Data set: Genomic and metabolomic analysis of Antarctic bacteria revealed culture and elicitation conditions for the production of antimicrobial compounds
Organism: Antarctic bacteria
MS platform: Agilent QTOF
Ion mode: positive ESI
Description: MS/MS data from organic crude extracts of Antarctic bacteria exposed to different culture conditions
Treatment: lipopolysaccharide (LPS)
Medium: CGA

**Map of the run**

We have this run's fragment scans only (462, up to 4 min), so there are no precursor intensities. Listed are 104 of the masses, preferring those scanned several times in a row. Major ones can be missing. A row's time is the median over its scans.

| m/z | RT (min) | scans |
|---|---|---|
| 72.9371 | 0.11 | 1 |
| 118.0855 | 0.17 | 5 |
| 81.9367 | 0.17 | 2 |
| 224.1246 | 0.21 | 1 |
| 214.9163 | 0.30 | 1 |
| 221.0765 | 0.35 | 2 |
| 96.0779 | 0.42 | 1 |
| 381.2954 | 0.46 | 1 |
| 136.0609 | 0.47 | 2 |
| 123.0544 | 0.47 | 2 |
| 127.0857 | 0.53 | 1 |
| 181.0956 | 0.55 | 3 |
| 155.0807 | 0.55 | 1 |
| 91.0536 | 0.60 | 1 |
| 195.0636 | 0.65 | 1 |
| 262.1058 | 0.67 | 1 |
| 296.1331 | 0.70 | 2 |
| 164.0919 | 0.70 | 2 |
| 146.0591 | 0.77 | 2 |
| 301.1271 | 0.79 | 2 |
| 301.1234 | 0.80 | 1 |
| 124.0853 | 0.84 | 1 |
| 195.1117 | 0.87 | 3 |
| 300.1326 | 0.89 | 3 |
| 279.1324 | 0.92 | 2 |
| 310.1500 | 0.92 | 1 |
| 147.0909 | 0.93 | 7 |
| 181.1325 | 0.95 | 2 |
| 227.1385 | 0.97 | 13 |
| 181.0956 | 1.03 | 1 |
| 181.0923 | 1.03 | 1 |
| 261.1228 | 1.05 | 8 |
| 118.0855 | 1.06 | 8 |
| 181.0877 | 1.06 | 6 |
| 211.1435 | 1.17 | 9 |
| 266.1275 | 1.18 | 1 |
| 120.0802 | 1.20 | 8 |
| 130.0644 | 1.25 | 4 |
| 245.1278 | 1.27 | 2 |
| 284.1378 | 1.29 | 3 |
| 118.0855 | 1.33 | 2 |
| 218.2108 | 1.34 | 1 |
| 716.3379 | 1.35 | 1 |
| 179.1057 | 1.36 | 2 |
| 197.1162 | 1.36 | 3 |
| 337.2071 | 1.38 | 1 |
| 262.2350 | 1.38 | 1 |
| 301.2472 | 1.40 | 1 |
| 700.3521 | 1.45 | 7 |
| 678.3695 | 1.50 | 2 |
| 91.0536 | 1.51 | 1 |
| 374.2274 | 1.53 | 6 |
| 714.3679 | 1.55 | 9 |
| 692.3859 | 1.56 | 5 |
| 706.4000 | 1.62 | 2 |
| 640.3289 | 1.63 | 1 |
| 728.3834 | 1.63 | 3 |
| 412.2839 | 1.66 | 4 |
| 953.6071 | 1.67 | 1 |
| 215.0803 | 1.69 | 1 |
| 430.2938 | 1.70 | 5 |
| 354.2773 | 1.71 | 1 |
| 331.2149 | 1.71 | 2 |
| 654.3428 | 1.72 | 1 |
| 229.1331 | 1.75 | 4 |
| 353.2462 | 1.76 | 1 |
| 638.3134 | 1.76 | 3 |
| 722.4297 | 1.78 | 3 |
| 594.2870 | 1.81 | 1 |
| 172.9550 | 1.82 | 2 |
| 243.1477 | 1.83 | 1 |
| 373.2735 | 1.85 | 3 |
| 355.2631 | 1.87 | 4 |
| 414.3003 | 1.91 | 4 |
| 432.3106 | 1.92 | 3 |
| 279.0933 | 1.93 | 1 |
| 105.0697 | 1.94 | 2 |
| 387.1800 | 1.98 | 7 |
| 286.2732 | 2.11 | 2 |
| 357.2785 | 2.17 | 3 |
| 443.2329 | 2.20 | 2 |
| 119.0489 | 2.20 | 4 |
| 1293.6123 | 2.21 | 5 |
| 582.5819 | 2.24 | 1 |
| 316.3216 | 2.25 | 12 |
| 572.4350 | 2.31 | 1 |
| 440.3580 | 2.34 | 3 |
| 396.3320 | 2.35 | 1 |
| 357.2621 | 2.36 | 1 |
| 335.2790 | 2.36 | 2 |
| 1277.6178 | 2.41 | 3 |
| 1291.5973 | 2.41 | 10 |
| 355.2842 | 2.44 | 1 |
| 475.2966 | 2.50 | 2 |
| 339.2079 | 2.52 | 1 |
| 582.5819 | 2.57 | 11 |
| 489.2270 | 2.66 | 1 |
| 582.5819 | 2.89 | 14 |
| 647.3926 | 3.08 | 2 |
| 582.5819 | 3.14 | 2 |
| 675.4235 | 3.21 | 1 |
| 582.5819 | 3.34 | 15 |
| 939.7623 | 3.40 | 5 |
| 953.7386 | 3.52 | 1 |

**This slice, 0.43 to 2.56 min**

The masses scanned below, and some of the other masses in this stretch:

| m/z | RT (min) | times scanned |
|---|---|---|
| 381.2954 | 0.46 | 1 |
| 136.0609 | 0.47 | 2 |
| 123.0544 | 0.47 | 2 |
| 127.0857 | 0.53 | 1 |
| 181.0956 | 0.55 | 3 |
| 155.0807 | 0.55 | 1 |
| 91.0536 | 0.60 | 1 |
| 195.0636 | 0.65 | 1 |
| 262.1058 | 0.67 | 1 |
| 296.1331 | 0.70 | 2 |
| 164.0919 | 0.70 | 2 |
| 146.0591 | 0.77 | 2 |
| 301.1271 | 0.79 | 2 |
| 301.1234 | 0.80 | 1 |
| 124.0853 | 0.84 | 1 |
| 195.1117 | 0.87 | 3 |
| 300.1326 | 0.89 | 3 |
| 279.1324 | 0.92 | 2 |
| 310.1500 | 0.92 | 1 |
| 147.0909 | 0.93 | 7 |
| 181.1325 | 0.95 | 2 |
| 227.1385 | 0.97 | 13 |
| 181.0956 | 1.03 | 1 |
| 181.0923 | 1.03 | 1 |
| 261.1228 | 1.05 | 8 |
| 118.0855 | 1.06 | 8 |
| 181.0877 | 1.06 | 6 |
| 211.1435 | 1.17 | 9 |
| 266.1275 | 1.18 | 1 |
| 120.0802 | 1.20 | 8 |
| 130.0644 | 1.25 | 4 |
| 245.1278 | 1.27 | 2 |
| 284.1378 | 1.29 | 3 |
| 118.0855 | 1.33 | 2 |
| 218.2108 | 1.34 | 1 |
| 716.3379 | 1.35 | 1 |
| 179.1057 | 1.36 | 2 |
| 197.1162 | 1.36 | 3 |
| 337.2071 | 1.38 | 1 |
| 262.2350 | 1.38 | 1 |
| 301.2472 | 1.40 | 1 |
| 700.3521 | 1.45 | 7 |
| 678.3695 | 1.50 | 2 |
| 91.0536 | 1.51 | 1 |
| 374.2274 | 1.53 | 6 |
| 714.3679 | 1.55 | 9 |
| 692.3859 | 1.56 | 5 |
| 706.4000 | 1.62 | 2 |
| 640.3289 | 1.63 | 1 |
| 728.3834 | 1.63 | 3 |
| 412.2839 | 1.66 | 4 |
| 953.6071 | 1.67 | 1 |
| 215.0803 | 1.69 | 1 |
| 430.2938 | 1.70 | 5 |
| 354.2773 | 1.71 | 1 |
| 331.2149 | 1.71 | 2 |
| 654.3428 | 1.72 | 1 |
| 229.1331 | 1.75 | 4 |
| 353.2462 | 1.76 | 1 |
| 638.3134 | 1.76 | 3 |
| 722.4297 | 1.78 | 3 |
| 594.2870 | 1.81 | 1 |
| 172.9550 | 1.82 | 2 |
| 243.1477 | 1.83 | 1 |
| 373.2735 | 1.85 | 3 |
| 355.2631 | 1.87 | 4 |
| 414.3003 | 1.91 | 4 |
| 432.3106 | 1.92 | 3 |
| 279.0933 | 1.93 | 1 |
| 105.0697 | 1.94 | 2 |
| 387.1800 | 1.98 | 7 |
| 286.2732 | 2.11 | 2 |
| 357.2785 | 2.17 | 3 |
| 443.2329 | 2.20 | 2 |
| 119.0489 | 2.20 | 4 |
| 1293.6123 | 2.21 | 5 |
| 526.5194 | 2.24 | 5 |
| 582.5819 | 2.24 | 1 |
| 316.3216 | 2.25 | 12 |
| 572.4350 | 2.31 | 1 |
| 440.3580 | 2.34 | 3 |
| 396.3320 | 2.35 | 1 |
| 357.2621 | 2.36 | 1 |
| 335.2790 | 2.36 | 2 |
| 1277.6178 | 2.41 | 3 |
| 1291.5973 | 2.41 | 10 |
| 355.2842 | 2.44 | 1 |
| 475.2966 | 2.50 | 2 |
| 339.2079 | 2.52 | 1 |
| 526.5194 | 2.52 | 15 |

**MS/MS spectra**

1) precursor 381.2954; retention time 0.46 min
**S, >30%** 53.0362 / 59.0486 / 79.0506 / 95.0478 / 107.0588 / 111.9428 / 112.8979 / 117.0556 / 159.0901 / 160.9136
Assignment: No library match. No formula scored well. Low-mass fragments fit 59.0486 C3H7O+.

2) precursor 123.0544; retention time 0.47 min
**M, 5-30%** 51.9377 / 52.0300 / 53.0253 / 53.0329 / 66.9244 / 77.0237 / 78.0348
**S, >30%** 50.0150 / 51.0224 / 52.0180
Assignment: C6H7N2O+; most likely C6H6N2O as [M+H]+. No structure assigned. (p = 0.98). Class: Pyridines and derivatives.
Fragment ions:
  51.0224 C4H3+ (loss of C2H4N2O)
  52.0180 C3H2N+ (loss of C3H5NO)
  78.0348 C5H4N+ (loss of CH3NO)
Structure candidates, most likely first:
  Nicotinamide, NC(=O)c1cccnc1 as [M+H]+ (37%)
  pyridin-1-ium-1-carboxamide, NC(=O)[n+]1ccccc1 as [M+H]+ (5%)
  [O-][NH+]=Cc1ccccn1 as [M+H]+ (5%)
  Isonicotinamide, NC(=O)c1ccncc1 as [M+H]+ (4%)
  2-phenyl-1-oxa-2-azonia-3-azanidacyclopropane, c1ccc([NH+]2[N-]O2)cc1 as [M+H]+ (3%)
  other (46%)

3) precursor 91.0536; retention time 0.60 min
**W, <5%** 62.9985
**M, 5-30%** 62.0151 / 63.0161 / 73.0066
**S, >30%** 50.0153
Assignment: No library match. Tentative formulas, best first: C7H7+ 0.64.

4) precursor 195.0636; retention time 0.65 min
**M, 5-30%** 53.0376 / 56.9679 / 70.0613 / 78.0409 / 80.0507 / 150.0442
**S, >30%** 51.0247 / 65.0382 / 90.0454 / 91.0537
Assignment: C10H11O4+; most likely C10H10O4 as [M+H]+. No structure assigned. This scan alone may not settle the call. (p = 0.82).
Fragment ions:
  53.0376 C4H5+
  65.0382 C5H5+
  91.0537 C7H7+
Structure candidates for C10H10O4 [M+H]+, most likely first:
  Dimethyl terephthalate, COC(=O)c1ccc(C(=O)OC)cc1 (14%)
  other (86%)

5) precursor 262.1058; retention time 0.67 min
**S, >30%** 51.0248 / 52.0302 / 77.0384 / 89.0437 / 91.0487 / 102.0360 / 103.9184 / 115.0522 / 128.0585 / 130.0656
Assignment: Best ion formula, uncertain: C14H16NO4+. Some main peaks are unassigned, so the spectrum may be mixed.

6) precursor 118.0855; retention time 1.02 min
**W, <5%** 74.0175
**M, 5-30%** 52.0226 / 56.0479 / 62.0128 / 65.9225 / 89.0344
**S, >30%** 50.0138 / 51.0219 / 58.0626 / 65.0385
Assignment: Best ion formula, uncertain: C5H12NO2+. This scan alone may not settle the call. (p = 0.88).
Fragment ions:
  51.0219 C4H3+
  56.0479 C3H6N+ (loss of C2H6O2)
  65.0385 C5H5+ (loss of 2 H2O + NH3)

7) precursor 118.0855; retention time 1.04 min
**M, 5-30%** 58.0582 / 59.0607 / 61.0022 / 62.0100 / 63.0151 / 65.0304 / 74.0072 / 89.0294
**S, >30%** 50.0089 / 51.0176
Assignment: Composition C5H12NO2+; not identified further. This scan alone may not settle the call. Some main peaks are unassigned, so the spectrum may be mixed.

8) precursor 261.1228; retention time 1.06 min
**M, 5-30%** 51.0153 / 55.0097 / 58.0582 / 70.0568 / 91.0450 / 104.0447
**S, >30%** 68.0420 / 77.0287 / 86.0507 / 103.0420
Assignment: Best ion formula, uncertain: C14H17N2O3+. This scan alone may not settle the call. Some main peaks are unassigned, so the spectrum may be mixed.

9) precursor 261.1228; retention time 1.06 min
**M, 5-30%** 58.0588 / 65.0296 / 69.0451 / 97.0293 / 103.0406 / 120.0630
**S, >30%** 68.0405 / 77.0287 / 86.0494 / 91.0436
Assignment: Best ion formula, uncertain: C14H17N2O3+. This scan alone may not settle the call. Some main peaks are unassigned, so the spectrum may be mixed.

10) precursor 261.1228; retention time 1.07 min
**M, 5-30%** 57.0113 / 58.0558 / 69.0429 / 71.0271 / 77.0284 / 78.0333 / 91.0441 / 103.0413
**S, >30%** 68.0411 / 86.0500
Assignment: Best ion formula, uncertain: C14H17N2O3+. This scan alone may not settle the call. Some main peaks are unassigned, so the spectrum may be mixed.

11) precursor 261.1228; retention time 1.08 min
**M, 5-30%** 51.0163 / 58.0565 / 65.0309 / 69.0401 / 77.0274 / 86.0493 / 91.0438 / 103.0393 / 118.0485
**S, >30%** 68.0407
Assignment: Best ion formula, uncertain: C14H17N2O3+. This scan alone may not settle the call. Some main peaks are unassigned, so the spectrum may be mixed.

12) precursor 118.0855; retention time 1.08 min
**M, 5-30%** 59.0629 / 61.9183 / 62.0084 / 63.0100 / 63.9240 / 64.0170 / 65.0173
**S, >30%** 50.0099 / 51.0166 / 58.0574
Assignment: Composition C5H12NO2+; not identified further. This scan alone may not settle the call. Some main peaks are unassigned, so the spectrum may be mixed.

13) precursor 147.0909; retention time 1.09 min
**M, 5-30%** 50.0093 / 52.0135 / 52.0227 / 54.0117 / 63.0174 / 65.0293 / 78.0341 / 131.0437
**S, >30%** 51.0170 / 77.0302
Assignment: Composition C9H11N2+; not identified further. This scan alone may not settle the call. Some main peaks are unassigned, so the spectrum may be mixed.

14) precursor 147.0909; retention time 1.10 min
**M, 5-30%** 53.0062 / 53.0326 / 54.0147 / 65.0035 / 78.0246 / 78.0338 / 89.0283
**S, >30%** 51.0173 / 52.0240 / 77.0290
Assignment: Composition C9H11N2+; not identified further. This scan alone may not settle the call. Some main peaks are unassigned, so the spectrum may be mixed.

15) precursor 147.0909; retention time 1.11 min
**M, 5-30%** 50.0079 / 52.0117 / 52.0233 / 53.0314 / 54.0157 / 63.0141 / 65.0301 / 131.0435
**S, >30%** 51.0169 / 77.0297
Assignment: Best ion formula, uncertain: C9H11N2+. Some main peaks are unassigned, so the spectrum may be mixed.

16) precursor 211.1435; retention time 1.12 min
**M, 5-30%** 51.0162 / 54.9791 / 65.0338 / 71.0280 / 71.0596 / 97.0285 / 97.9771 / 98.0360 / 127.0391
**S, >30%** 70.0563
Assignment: Best ion formula, uncertain: C11H19N2O2+. This scan alone may not settle the call. Some main peaks are unassigned, so the spectrum may be mixed.

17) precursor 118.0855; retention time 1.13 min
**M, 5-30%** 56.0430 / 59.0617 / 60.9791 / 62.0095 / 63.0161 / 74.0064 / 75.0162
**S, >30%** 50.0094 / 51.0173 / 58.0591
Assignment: Composition C5H12NO2+; not identified further. This scan alone may not settle the call. Some main peaks are unassigned, so the spectrum may be mixed.

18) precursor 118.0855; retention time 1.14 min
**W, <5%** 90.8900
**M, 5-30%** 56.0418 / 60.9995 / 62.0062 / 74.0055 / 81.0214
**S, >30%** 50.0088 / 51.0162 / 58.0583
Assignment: Composition C5H12NO2+; not identified further. This scan alone may not settle the call. Some main peaks are unassigned, so the spectrum may be mixed.

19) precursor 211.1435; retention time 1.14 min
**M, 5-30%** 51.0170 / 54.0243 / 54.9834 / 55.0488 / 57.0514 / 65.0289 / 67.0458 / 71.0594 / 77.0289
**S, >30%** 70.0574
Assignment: Best ion formula, uncertain: C11H19N2O2+. This scan alone may not settle the call. Some main peaks are unassigned, so the spectrum may be mixed.

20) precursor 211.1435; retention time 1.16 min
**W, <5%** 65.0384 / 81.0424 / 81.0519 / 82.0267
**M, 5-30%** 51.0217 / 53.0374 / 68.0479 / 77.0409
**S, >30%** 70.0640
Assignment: Tentatively Cyclo(proline-leucine), CC(C)CC1NC(=O)C2CCCN2C1=O or a related isomer (C11H18N2O2, [M+H]+). (p = 0.52). Class: Carboxylic acids and derivatives.
Fragment ions:
  51.0217 C4H3+
  53.0374 C4H5+
  68.0479 C4H6N+
  70.0640 C4H8N+

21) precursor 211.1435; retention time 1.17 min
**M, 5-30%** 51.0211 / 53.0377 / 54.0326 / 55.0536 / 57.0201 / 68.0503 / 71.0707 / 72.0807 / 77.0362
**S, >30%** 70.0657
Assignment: Tentatively Cyclo(proline-leucine), CC(C)CC1NC(=O)C2CCCN2C1=O or a related isomer (C11H18N2O2, [M+H]+). (p = 0.50). Class: Carboxylic acids and derivatives.
Fragment ions:
  53.0377 C4H5+
  54.0326 C3H4N+
  55.0536 C4H7+
  68.0503 C4H6N+
  70.0657 C4H8N+
  72.0807 C4H10N+

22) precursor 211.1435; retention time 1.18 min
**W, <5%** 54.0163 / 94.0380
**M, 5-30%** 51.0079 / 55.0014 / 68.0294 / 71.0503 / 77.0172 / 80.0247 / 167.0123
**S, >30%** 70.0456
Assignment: Best ion formula, uncertain: C11H19N2O2+. Some main peaks are unassigned, so the spectrum may be mixed.

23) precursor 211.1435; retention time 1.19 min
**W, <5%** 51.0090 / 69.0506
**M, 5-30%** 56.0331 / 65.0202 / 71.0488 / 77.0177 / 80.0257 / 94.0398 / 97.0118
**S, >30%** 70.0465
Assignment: Best ion formula, uncertain: C11H19N2O2+. This scan alone may not settle the call. Some main peaks are unassigned, so the spectrum may be mixed.

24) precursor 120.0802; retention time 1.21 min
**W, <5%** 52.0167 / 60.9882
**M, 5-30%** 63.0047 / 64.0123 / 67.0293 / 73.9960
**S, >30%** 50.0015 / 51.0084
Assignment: Composition C8H10N+; not identified further. This scan alone may not settle the call. Some main peaks are unassigned, so the spectrum may be mixed.

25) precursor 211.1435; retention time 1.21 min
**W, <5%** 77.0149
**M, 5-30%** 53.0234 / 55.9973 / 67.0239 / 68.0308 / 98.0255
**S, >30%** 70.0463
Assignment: Best ion formula, uncertain: C11H19N2O2+. Some main peaks are unassigned, so the spectrum may be mixed.

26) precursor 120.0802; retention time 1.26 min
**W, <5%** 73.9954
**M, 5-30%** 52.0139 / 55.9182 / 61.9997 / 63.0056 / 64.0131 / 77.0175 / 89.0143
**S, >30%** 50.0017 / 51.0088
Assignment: Composition C8H10N+; not identified further. (p = 0.99).
Fragment ions:
  50.0017 C3N+ (loss of C5H10)

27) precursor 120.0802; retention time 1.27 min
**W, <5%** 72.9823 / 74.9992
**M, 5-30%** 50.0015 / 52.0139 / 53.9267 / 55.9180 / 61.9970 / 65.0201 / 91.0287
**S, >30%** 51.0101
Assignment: Composition C8H10N+; not identified further. (p = 0.99).
Fragment ions:
  50.0015 C3N+ (loss of C5H10)

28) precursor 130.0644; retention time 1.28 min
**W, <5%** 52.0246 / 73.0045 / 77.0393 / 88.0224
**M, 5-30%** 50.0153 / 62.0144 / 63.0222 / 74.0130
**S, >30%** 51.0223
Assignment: C9H7N, seen as [M+H]+. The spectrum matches Quinoline, c1ccc2ncccc2c1 (MSI level 2). Compound class: Organoheterocyclic compounds / Quinolines and derivatives.
Fragment ions:
  51.0223 C4H3+ (loss of C5H5N)
  63.0222 C5H3+ (loss of C4H5N)
  77.0393 C6H5+ phenyl

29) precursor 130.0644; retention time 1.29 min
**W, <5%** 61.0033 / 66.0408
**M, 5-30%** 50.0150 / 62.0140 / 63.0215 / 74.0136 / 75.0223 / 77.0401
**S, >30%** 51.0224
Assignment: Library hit: Quinoline; C9H7N; [M+H]+; c1ccc2ncccc2c1. Class: Quinolines and derivatives.
Fragment ions:
  51.0224 C4H3+ (loss of C5H5N)
  63.0215 C5H3+ (loss of C4H5N)

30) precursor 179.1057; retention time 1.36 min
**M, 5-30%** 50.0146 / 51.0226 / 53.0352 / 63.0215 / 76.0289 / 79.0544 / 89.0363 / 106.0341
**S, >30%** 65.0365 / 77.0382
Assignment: Composition C11H15O2+; not identified further. (p = 0.99).
Fragment ions:
  51.0226 C4H3+
  63.0215 C5H3+
  77.0382 C6H5+
  79.0544 C6H7+

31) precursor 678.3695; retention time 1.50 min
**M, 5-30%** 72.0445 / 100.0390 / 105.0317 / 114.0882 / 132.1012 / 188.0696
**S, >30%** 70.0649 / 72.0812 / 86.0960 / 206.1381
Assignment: Formula only (level 4): C40H45F2N7O, [M+H]+.
Fragment ions:
  70.0649 C4H8N+
  72.0445 C3H6NO+
  72.0812 C4H10N+
  86.0960 C5H12N+
  206.1381 C10H16N5+

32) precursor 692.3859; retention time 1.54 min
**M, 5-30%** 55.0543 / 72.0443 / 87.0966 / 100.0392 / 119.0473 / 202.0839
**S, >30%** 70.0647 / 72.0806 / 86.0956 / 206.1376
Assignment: Formula only (level 4): C41H47F2N7O, [M+H]+.
Fragment ions:
  55.0543 C4H7+
  70.0647 C4H8N+
  72.0443 C3H6NO+
  72.0806 C4H10N+
  86.0956 C5H12N+
  206.1376 C10H16N5+

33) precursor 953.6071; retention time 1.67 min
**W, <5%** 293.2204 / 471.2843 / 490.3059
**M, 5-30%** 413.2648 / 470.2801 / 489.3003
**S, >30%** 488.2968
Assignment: Composition C52H86N2NaO12+; not identified further. (p = 1.00) Class: Steroids and steroid derivatives.

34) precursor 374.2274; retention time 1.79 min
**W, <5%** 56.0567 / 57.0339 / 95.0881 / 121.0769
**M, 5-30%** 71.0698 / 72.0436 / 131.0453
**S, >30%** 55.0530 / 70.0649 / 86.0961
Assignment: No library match. Tentative formulas, best first: C17H32N3O6+ 0.14. Low-mass fragments fit 86.0961 C5H12N+, 72.0436 C3H6NO+, 70.0649 C4H8N+, 55.0530 C4H7+. Often a marker: 86.0961 (leucine or isoleucine immonium), 70.0649 (proline immonium); isomers are possible.

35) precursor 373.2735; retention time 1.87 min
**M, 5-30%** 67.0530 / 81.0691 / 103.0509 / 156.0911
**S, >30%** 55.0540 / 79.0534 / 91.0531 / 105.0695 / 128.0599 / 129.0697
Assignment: C24H37O3+; most likely C24H36O3 as [M+H]+. No structure assigned. (p = 0.75). Class: Steroids and steroid derivatives.
Fragment ions:
  55.0540 C4H7+
  67.0530 C5H7+
  79.0534 C6H7+
  81.0691 C6H9+
  91.0531 C7H7+
  105.0695 C8H9+
  129.0697 C10H9+

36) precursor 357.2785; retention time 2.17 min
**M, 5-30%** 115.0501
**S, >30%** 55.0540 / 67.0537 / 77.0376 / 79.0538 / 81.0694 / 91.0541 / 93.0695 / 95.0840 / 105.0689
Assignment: Best ion formula, uncertain: C24H37O2+. (p = 0.56).
Fragment ions:
  55.0540 C4H7+
  67.0537 C5H7+
  77.0376 C6H5+
  79.0538 C6H7+
  81.0694 C6H9+
  91.0541 C7H7+
  93.0695 C7H9+
  95.0840 C7H11+
  105.0689 C8H9+

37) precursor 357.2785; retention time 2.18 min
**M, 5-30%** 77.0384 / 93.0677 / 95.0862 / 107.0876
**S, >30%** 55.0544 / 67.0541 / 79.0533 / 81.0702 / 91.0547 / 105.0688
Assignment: Best ion formula, uncertain: C24H37O2+. (p = 0.56).
Fragment ions:
  55.0544 C4H7+
  67.0541 C5H7+
  77.0384 C6H5+
  79.0533 C6H7+
  81.0702 C6H9+
  91.0547 C7H7+
  95.0862 C7H11+
  105.0688 C8H9+

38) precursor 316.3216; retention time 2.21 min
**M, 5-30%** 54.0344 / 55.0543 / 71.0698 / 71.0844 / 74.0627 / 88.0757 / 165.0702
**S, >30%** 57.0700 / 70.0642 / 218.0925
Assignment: Composition C19H42NO2+; not identified further. (p = 1.00).
Fragment ions:
  54.0344 C3H4N+
  55.0543 C4H7+
  57.0700 C4H9+
  70.0642 C4H8N+
  71.0844 C5H11+
  88.0757 C4H10NO+

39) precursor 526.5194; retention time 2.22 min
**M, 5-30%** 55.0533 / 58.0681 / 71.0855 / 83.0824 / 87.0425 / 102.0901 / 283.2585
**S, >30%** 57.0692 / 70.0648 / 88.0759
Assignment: Composition C33H68NO3+; not identified further. (p = 0.96).
Fragment ions:
  55.0533 C4H7+
  57.0692 C4H9+
  71.0855 C5H11+
  87.0425 C4H7O2+

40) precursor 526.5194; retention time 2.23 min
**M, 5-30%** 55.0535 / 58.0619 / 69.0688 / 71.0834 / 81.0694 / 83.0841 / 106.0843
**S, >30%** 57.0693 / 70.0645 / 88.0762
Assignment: Composition C33H68NO3+; not identified further. (p = 0.96).
Fragment ions:
  55.0535 C4H7+
  57.0693 C4H9+
  69.0688 C5H9+
  81.0694 C6H9+
  83.0841 C6H11+

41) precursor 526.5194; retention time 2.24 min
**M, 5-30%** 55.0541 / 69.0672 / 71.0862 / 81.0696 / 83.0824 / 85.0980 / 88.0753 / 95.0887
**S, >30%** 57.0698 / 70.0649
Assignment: Composition C33H68NO3+; not identified further. (p = 0.96).
Fragment ions:
  55.0541 C4H7+
  57.0698 C4H9+
  71.0862 C5H11+
  81.0696 C6H9+

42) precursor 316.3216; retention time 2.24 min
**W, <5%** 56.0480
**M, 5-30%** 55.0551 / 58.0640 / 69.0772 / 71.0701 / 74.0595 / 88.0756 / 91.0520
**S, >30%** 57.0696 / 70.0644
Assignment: Composition C19H42NO2+; not identified further. (p = 1.00).
Fragment ions:
  55.0551 C4H7+
  56.0480 C3H6N+
  57.0696 C4H9+
  58.0640 C3H8N+
  70.0644 C4H8N+
  74.0595 C3H8NO+
  88.0756 C4H10NO+

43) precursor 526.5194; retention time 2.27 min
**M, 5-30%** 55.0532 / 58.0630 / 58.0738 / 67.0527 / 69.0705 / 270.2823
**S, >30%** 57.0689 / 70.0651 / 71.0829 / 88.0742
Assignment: Composition C33H68NO3+; not identified further. (p = 0.96).
Fragment ions:
  55.0532 C4H7+
  57.0689 C4H9+
  67.0527 C5H7+
  69.0705 C5H9+

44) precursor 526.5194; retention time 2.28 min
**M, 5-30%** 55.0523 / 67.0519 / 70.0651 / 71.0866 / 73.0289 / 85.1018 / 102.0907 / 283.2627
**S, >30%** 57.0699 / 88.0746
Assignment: Composition C33H68NO3+; not identified further. (p = 0.96).
Fragment ions:
  57.0699 C4H9+
  71.0866 C5H11+
  73.0289 C3H5O2+
  85.1018 C6H13+
  283.2627 C18H35O2+

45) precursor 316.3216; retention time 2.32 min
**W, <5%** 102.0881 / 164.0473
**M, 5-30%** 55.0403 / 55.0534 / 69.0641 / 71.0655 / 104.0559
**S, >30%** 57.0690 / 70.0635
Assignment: Composition C19H42NO2+; not identified further. (p = 1.00).
Fragment ions:
  55.0534 C4H7+
  57.0690 C4H9+
  70.0635 C4H8N+

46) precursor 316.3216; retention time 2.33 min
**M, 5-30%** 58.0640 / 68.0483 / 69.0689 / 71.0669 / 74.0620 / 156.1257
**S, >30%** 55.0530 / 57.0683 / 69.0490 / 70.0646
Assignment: Composition C19H42NO2+; not identified further. (p = 1.00).
Fragment ions:
  55.0530 C4H7+
  57.0683 C4H9+
  58.0640 C3H8N+
  68.0483 C4H6N+
  69.0689 C5H9+
  70.0646 C4H8N+

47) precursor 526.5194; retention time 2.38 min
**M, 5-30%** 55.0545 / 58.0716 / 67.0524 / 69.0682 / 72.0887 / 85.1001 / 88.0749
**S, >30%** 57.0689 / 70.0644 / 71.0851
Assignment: Composition C33H68NO3+; not identified further. (p = 0.96).
Fragment ions:
  55.0545 C4H7+
  57.0689 C4H9+
  67.0524 C5H7+
  69.0682 C5H9+
  71.0851 C5H11+
  85.1001 C6H13+

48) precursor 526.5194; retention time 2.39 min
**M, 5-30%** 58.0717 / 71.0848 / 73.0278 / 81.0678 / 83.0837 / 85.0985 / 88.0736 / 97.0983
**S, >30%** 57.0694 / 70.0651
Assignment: Composition C33H68NO3+; not identified further. (p = 0.96).
Fragment ions:
  57.0694 C4H9+
  71.0848 C5H11+
  73.0278 C3H5O2+
  83.0837 C6H11+

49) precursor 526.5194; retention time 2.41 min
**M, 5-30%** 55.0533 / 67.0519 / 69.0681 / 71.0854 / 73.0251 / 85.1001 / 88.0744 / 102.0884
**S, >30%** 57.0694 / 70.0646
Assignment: Composition C33H68NO3+; not identified further. (p = 0.96).
Fragment ions:
  55.0533 C4H7+
  57.0694 C4H9+
  69.0681 C5H9+
  71.0854 C5H11+
  85.1001 C6H13+

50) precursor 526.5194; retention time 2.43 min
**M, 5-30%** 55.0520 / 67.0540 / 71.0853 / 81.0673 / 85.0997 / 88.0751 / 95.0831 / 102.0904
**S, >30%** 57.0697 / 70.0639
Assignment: Composition C33H68NO3+; not identified further. (p = 0.96).
Fragment ions:
  57.0697 C4H9+
  67.0540 C5H7+
  71.0853 C5H11+
  85.0997 C6H13+

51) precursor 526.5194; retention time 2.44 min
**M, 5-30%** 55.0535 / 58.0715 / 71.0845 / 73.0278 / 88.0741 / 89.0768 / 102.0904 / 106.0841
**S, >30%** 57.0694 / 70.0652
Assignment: Composition C33H68NO3+; not identified further. (p = 0.96).
Fragment ions:
  55.0535 C4H7+
  57.0694 C4H9+
  71.0845 C5H11+
  73.0278 C3H5O2+

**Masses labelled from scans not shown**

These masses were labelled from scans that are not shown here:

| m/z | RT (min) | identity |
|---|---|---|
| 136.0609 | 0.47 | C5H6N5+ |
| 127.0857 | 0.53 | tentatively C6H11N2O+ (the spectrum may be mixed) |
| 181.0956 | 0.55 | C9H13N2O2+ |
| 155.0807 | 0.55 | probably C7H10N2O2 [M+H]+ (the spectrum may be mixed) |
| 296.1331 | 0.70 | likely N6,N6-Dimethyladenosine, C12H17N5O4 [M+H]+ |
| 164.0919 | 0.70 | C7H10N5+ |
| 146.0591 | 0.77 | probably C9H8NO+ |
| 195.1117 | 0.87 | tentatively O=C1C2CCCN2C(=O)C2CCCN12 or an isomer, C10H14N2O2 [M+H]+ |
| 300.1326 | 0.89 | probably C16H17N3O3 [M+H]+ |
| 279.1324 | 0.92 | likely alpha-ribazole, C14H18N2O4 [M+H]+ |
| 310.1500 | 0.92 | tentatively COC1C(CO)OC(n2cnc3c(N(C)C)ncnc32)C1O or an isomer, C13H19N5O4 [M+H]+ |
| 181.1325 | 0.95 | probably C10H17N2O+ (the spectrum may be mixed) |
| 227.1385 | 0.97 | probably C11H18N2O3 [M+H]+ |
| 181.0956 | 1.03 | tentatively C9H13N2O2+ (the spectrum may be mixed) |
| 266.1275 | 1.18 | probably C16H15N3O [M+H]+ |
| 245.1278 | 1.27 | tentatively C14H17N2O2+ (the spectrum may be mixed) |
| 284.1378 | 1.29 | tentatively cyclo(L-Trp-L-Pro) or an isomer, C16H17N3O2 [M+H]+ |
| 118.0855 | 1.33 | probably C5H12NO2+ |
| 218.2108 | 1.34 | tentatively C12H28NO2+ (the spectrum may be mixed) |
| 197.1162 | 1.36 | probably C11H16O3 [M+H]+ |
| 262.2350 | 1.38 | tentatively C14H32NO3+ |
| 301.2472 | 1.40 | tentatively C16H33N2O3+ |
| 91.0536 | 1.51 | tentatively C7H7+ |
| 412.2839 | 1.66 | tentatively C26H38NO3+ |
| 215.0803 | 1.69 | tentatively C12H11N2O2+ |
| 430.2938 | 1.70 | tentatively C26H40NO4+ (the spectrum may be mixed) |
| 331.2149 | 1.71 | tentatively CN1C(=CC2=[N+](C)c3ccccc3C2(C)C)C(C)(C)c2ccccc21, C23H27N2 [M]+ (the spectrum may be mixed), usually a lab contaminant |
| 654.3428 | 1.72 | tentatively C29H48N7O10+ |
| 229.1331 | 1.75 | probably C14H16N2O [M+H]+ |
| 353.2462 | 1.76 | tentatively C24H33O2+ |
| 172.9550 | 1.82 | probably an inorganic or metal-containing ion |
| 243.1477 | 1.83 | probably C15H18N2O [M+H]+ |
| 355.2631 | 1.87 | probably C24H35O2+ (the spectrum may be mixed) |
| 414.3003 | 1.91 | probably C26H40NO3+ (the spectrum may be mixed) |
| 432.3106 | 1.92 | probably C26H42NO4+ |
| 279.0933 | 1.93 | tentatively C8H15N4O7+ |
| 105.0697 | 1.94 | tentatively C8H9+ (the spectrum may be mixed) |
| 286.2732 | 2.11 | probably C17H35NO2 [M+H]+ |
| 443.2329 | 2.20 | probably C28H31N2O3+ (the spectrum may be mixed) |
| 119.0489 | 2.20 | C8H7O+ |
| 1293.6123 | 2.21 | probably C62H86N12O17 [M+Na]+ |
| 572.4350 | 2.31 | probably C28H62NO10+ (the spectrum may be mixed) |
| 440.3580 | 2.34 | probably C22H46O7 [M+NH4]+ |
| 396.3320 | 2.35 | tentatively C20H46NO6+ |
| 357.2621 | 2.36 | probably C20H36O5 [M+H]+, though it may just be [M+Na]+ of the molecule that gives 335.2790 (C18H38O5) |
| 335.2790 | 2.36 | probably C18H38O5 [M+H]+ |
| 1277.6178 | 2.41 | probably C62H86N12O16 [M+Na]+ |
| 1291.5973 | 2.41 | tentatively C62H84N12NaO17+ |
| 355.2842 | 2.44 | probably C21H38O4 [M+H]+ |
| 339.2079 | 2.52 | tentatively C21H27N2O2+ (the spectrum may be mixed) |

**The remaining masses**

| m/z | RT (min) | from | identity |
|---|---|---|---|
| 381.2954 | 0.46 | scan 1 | unknown |
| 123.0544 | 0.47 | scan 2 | probably C6H6N2O [M+H]+ |
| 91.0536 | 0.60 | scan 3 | unknown |
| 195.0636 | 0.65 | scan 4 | probably C10H10O4 [M+H]+ |
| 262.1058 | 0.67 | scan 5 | tentatively C14H16NO4+ (the spectrum may be mixed) |
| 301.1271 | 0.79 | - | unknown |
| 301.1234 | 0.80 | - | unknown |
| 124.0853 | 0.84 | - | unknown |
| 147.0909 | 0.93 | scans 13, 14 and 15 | probably C9H11N2+ (the spectrum may be mixed) |
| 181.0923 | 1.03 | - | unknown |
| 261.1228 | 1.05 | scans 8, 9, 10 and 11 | tentatively C14H17N2O3+ (the spectrum may be mixed) |
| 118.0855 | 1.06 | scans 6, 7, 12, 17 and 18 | tentatively C5H12NO2+ |
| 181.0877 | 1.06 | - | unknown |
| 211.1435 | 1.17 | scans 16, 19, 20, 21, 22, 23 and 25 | tentatively Cyclo(proline-leucine) or an isomer, C11H18N2O2 [M+H]+ |
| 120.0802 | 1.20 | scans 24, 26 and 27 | probably C8H10N+ (the spectrum may be mixed) |
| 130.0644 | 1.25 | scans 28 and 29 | putatively Quinoline, C9H7N [M+H]+ |
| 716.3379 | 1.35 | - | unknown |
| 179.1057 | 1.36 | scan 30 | C11H15O2+ |
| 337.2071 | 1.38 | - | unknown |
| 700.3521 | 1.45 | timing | probably [M+Na]+ of the molecule that gives 678.3695 (C40H45F2N7O) |
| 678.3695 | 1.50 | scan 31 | probably C40H45F2N7O [M+H]+ |
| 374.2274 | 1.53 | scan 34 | unknown |
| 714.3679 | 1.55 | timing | probably [M+Na]+ of the molecule that gives 692.3859 (C41H47F2N7O) |
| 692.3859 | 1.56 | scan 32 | probably C41H47F2N7O [M+H]+ |
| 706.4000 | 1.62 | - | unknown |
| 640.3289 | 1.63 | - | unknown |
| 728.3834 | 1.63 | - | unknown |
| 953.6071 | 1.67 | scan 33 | C52H86N2NaO12+ |
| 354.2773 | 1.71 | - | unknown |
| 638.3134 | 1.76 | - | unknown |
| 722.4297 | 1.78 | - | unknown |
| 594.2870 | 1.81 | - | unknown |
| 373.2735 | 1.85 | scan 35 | probably C24H36O3 [M+H]+ |
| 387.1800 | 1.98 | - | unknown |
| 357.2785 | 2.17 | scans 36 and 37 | tentatively C24H37O2+ |
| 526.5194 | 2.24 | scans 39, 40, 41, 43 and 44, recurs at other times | C33H68NO3+ (perhaps background, or a peak's tail) |
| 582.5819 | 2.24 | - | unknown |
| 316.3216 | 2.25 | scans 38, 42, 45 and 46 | C19H42NO2+ |
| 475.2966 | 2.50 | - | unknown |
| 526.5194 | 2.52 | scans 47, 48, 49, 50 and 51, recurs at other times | C33H68NO3+ (perhaps background, or a peak's tail) |

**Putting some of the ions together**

- At 1.50 min, 2 masses probably come from one molecule, C40H45F2N7O: 678.3695 [M+H]+ and 700.3521 [M+Na]+.
- At 1.56 min, 2 masses probably come from one molecule, C41H47F2N7O: 692.3859 [M+H]+ and 714.3679 [M+Na]+.